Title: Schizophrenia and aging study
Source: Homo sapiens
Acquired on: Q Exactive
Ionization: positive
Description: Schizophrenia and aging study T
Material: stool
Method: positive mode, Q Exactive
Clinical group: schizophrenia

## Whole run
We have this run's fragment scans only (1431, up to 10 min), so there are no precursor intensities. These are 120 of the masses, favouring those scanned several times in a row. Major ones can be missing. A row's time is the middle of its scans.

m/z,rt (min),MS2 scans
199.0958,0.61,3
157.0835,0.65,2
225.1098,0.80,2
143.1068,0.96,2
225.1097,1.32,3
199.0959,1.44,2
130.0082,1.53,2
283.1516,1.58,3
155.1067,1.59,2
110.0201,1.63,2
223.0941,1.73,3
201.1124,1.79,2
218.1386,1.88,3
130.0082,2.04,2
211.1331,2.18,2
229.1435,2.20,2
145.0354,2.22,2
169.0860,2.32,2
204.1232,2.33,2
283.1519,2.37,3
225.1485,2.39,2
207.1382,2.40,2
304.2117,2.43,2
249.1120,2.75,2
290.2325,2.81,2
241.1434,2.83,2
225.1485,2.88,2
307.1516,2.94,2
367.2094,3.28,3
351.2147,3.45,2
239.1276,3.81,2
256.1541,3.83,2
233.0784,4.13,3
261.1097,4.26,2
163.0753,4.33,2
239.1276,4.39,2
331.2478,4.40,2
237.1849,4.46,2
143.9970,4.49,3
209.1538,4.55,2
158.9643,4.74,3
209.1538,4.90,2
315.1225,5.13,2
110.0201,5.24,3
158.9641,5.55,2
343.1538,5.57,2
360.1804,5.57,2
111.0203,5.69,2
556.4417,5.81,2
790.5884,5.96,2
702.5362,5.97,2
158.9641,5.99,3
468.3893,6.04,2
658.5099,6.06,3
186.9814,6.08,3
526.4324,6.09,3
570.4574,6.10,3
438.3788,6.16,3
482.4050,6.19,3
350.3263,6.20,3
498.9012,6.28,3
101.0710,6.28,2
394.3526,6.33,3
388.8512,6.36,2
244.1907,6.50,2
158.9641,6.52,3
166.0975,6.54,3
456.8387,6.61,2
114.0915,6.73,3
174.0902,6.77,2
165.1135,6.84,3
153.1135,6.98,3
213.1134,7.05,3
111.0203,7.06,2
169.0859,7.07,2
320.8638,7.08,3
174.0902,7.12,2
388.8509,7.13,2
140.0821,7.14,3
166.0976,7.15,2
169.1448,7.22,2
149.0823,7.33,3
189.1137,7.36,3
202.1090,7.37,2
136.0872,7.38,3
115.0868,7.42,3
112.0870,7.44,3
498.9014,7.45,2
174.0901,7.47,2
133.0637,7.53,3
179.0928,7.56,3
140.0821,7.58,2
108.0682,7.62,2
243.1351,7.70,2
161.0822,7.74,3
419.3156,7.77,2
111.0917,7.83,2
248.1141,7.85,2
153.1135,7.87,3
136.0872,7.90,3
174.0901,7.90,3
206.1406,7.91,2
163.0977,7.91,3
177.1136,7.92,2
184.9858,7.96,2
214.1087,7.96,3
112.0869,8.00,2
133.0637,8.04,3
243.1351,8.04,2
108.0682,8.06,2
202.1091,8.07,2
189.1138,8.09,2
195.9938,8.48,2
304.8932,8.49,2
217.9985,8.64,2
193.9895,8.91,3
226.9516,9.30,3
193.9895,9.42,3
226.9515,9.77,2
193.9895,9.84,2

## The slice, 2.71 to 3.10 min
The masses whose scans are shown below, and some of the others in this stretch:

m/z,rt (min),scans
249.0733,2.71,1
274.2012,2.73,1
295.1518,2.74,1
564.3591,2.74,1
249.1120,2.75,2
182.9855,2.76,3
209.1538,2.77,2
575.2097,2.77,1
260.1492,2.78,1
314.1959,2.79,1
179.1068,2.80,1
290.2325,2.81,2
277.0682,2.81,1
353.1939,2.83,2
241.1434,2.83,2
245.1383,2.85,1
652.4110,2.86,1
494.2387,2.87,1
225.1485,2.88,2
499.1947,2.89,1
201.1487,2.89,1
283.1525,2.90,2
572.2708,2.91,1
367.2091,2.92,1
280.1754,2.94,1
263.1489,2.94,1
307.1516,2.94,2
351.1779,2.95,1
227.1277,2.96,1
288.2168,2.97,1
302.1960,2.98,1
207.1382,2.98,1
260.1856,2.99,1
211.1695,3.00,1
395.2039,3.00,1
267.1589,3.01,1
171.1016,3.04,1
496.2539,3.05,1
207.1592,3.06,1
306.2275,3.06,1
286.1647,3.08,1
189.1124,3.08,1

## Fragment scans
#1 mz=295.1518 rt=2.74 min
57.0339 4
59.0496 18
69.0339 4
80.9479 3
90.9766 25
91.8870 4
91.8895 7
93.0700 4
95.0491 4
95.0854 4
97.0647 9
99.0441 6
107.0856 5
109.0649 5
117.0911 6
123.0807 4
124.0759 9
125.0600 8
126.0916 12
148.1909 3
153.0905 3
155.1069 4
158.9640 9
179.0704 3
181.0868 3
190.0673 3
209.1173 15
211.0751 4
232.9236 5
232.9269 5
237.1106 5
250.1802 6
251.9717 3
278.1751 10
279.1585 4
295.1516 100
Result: Low-mass fragments fit 126.0916 C7H12NO+, 125.0600 C7H9O2+, 124.0759 C7H10NO+, 97.0647 C6H9O+, 59.0496 C3H7O+.

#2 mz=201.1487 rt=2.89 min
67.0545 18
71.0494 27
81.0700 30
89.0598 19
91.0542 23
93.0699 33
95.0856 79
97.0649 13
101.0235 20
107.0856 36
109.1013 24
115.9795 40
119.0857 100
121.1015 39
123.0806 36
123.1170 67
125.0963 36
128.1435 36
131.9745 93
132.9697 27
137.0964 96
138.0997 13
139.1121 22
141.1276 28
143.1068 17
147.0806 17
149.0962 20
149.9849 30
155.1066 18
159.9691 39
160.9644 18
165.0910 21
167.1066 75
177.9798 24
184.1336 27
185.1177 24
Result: Precursor loses C2H6O to 155.1066, C2H4O2 to 141.1276. Low-mass fragments fit 128.1435 C8H18N+, 125.0963 C8H13O+, 123.1170 C9H15+, 95.0856 C7H11+, 81.0700 C6H9+.

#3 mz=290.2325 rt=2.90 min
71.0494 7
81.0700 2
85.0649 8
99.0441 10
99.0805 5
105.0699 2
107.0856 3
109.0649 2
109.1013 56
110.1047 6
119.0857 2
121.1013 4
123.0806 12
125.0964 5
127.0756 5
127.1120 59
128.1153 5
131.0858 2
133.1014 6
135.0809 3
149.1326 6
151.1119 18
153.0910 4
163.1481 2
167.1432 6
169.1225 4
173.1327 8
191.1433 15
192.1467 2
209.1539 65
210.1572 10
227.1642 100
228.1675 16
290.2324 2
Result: Fragments: 227.1642 C13H23O3+, 209.1539 C13H21O2+, 127.1120 C8H15O+, 109.1013 C8H13+. Ion C15H32NO4+, likely [M+NH4]+ of C15H28O4; structure open.

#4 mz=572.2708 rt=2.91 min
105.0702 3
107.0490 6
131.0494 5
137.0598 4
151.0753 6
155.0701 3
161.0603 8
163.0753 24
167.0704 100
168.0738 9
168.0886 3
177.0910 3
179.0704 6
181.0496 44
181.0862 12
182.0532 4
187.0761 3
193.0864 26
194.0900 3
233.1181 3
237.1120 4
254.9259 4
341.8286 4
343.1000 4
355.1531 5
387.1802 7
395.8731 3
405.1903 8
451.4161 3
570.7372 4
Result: Assigned product ions: 181.0496 C9H9O4+, 167.0704 C9H11O3+. Tentatively Ssioriside, COc1cc(CC(CO)C(COC2OCC(O)C(O)C2O)Cc2cc(OC)c(O)c(OC)c2)cc(OC)c1O or a related isomer (C27H38O12, [M+NH4]+).

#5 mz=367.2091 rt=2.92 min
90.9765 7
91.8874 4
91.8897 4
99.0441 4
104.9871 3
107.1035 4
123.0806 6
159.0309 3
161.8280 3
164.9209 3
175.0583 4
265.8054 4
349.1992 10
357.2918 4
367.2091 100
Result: Precursor loses H2O to 349.1992. Fragments: 349.1992 C18H30NaO5+, 175.0583 C5H12NaO5+, 123.0806 C8H11O+, 99.0441 C5H7O2+. Tentative composition C18H32NaO6+.

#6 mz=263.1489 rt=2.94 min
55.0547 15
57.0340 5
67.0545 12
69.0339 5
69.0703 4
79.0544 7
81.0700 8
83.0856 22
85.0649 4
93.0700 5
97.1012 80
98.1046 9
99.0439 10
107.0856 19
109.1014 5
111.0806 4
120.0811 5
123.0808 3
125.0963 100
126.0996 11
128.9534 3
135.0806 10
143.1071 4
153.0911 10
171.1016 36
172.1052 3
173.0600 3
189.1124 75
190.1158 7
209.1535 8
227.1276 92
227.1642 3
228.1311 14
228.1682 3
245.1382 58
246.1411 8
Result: The precursor loses H4O2 (two waters) to 227.1276. Level 3: C12H22O6 | [M+H]+ | MG 9:1;O2 or isomer.

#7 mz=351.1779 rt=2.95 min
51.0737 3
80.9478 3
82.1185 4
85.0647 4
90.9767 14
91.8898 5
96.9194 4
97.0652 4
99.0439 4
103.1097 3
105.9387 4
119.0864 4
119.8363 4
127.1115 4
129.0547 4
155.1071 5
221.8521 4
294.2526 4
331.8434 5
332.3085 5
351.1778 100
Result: Tentative composition C17H28NaO6+. A better scan would help confirm this.

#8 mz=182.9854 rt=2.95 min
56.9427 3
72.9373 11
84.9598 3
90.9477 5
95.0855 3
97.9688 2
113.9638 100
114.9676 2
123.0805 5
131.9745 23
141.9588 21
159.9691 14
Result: Reads as inorganic or metal-containing ion.

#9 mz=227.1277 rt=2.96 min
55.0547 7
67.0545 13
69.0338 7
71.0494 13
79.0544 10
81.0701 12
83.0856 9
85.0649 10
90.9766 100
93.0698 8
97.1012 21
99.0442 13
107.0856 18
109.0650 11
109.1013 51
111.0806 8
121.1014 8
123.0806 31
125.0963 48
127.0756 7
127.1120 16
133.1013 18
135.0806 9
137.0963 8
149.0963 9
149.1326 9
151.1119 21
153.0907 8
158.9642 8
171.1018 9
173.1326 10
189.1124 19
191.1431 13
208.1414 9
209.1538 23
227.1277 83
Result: Elutes with scan 6, and the two masses fit one molecule, C12H22O6, as [M+H]+ there and [M+H-2H2O]+ here. That would make the ion C12H19O4+.

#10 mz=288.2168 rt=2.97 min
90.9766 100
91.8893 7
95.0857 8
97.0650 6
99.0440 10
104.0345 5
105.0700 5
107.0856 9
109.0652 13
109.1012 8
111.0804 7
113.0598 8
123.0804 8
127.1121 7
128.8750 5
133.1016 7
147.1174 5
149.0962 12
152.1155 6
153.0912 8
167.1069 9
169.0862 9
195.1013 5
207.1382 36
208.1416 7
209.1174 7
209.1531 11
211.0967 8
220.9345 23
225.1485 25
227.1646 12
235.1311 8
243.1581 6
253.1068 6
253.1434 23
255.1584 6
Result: Assigned product ions: 227.1646 C13H23O3+, 225.1485 C13H21O3+, 207.1382 C13H19O2+, 109.0652 C7H9O+. Tentative composition C15H30NO4+. Some main peaks are unassigned, so the spectrum may be mixed.

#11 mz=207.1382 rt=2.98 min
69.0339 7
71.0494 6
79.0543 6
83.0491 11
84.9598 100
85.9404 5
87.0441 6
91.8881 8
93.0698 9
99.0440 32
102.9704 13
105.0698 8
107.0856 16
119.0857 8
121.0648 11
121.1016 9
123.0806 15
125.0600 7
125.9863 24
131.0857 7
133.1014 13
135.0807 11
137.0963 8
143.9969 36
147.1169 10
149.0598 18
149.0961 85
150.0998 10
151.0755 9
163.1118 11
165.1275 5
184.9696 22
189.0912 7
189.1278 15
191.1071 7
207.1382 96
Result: Precursor loses H2O to 189.1278. Peaks explained: 149.0961 C10H13O+, 149.0598 C9H9O2+, 99.0440 C5H7O2+. Ion formula C13H19O2+; adduct and structure open.

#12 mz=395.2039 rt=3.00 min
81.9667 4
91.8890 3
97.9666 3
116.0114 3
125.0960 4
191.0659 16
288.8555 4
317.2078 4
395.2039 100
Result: Ion formula C19H32NaO7+; adduct and structure open. This ion alone may not settle the call.

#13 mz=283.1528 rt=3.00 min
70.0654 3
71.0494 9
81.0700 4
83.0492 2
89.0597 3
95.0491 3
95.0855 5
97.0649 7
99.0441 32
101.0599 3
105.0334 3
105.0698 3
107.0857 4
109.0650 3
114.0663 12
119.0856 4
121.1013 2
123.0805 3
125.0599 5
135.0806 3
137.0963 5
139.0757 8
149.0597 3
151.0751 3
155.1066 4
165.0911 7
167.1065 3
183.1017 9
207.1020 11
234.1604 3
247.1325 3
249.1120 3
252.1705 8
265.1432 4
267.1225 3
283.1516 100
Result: Precursor loses H2O to 265.1432. Low-mass fragments fit 139.0757 C8H11O2+, 114.0663 C4H8N3O+, 99.0441 C5H7O2+, 97.0649 C6H9O+, 71.0494 C4H7O+.

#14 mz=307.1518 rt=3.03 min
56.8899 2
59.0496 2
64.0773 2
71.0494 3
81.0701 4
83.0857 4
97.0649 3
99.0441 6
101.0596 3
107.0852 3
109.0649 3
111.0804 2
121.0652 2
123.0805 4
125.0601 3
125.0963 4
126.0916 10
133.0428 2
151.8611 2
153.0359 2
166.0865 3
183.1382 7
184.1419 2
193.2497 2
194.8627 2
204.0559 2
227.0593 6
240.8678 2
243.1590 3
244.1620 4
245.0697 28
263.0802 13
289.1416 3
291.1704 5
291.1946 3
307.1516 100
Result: Precursor loses H2O to 289.1416. Tentative composition C15H24NaO5+. A better scan would help confirm this.

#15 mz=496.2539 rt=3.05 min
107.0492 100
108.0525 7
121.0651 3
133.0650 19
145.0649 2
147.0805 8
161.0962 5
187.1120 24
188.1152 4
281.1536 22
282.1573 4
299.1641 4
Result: Assigned product ions: 187.1120 C13H15O+, 147.0805 C10H11O+, 133.0650 C9H9O+, 107.0492 C7H7O+. Tentatively OCC1OC(OC(CCc2ccc(O)cc2)CC(O)CCc2ccc(O)cc2)C(O)C(O)C1O or a related isomer (C25H34O9, [M+NH4]+).

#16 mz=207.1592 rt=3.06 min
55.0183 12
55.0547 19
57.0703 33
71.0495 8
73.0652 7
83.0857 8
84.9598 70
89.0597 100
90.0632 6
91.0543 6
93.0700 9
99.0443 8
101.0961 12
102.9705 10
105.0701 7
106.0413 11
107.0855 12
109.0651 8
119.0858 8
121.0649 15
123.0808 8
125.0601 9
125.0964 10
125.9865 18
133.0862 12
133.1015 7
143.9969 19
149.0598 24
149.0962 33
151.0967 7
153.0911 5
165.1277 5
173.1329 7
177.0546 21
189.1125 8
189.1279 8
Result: [M+H]+ of C10H22O4, probably Triethylene glycol monobutyl ether, CCCCOCCOCCOCCO.

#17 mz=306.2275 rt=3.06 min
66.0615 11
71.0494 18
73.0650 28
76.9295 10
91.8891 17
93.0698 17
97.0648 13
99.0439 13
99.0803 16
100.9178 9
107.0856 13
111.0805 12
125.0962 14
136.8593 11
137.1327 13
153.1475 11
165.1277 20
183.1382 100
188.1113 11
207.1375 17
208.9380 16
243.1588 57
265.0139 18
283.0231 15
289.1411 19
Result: Tentative composition C15H32NO5+. This ion alone may not settle the call.

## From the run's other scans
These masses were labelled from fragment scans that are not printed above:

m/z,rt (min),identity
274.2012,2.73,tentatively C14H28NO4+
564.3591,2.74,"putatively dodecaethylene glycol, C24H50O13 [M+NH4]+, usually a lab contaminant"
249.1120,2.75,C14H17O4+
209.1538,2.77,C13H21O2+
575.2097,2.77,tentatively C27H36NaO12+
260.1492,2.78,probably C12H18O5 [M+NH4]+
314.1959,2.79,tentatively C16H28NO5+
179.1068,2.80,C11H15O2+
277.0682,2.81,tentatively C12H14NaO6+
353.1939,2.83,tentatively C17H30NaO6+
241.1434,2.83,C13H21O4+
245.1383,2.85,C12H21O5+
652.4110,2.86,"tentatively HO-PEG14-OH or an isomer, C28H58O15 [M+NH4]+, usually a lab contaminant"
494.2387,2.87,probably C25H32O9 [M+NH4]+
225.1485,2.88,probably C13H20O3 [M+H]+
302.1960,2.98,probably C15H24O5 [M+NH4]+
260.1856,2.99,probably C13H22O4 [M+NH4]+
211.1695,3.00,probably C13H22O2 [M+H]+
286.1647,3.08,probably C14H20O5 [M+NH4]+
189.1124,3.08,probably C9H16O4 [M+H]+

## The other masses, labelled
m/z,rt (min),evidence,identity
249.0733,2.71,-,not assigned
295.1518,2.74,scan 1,not assigned
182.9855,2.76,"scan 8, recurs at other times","probably an inorganic or metal-containing ion (perhaps background, or a peak's tail)"
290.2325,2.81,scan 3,probably C15H28O4 [M+NH4]+
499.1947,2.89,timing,probably [M+Na]+ of the molecule that gives 494.2387 (C25H32O9)
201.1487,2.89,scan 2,not assigned
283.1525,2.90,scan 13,not assigned
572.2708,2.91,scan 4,"tentatively Ssioriside or an isomer, C27H38O12 [M+NH4]+"
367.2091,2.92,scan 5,tentatively C18H32NaO6+
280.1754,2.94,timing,probably [M+NH4]+ of the molecule that gives 263.1489 (tentatively MG 9:1;O2 or an isomer)
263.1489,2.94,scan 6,"tentatively MG 9:1;O2 or an isomer, C12H22O6 [M+H]+"
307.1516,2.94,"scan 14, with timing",probably [M+Na]+ of the molecule that gives 302.1960 (C15H24O5)
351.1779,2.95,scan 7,tentatively C17H28NaO6+
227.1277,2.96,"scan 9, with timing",probably [M+H-2H2O]+ of the molecule that gives 263.1489 (tentatively MG 9:1;O2 or an isomer)
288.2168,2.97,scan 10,tentatively C15H30NO4+ (the spectrum may be mixed)
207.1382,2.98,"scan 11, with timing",probably [M+H-2H2O]+ of the molecule that gives 260.1856 (C13H22O4)
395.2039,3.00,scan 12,probably C19H32NaO7+
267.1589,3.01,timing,probably [M+H-H2O]+ of the molecule that gives 302.1960 (C15H24O5)
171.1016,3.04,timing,probably [M+H-H2O]+ of the molecule that gives 189.1124 (C9H16O4)
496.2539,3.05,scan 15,"tentatively OCC1OC(OC(CCc2ccc(O)cc2)CC(O)CCc2ccc(O)cc2)C(O)C(O)C1O or an isomer, C25H34O9 [M+NH4]+"
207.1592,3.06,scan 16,"likely Triethylene glycol monobutyl ether, C10H22O4 [M+H]+, usually a lab contaminant"
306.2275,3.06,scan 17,tentatively C15H32NO5+

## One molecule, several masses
- At 2.87 min, 2 masses probably come from one molecule, C25H32O9: 494.2387 [M+NH4]+ and 499.1947 [M+Na]+.
- At 2.94 min, 3 masses probably come from one molecule, tentatively MG 9:1;O2 or an isomer (C12H22O6): 263.1489 [M+H]+, 280.1754 [M+NH4]+ and 227.1277 [M+H-2H2O]+.
- At 2.98 min, 3 masses probably come from one molecule, C15H24O5: 302.1960 [M+NH4]+, 307.1516 [M+Na]+ and 267.1589 [M+H-H2O]+.
- At 2.99 min, 2 masses probably come from one molecule, C13H22O4: 260.1856 [M+NH4]+ and 207.1382 [M+H-2H2O]+.
- At 3.08 min, 2 masses probably come from one molecule, C9H16O4: 189.1124 [M+H]+ and 171.1016 [M+H-H2O]+.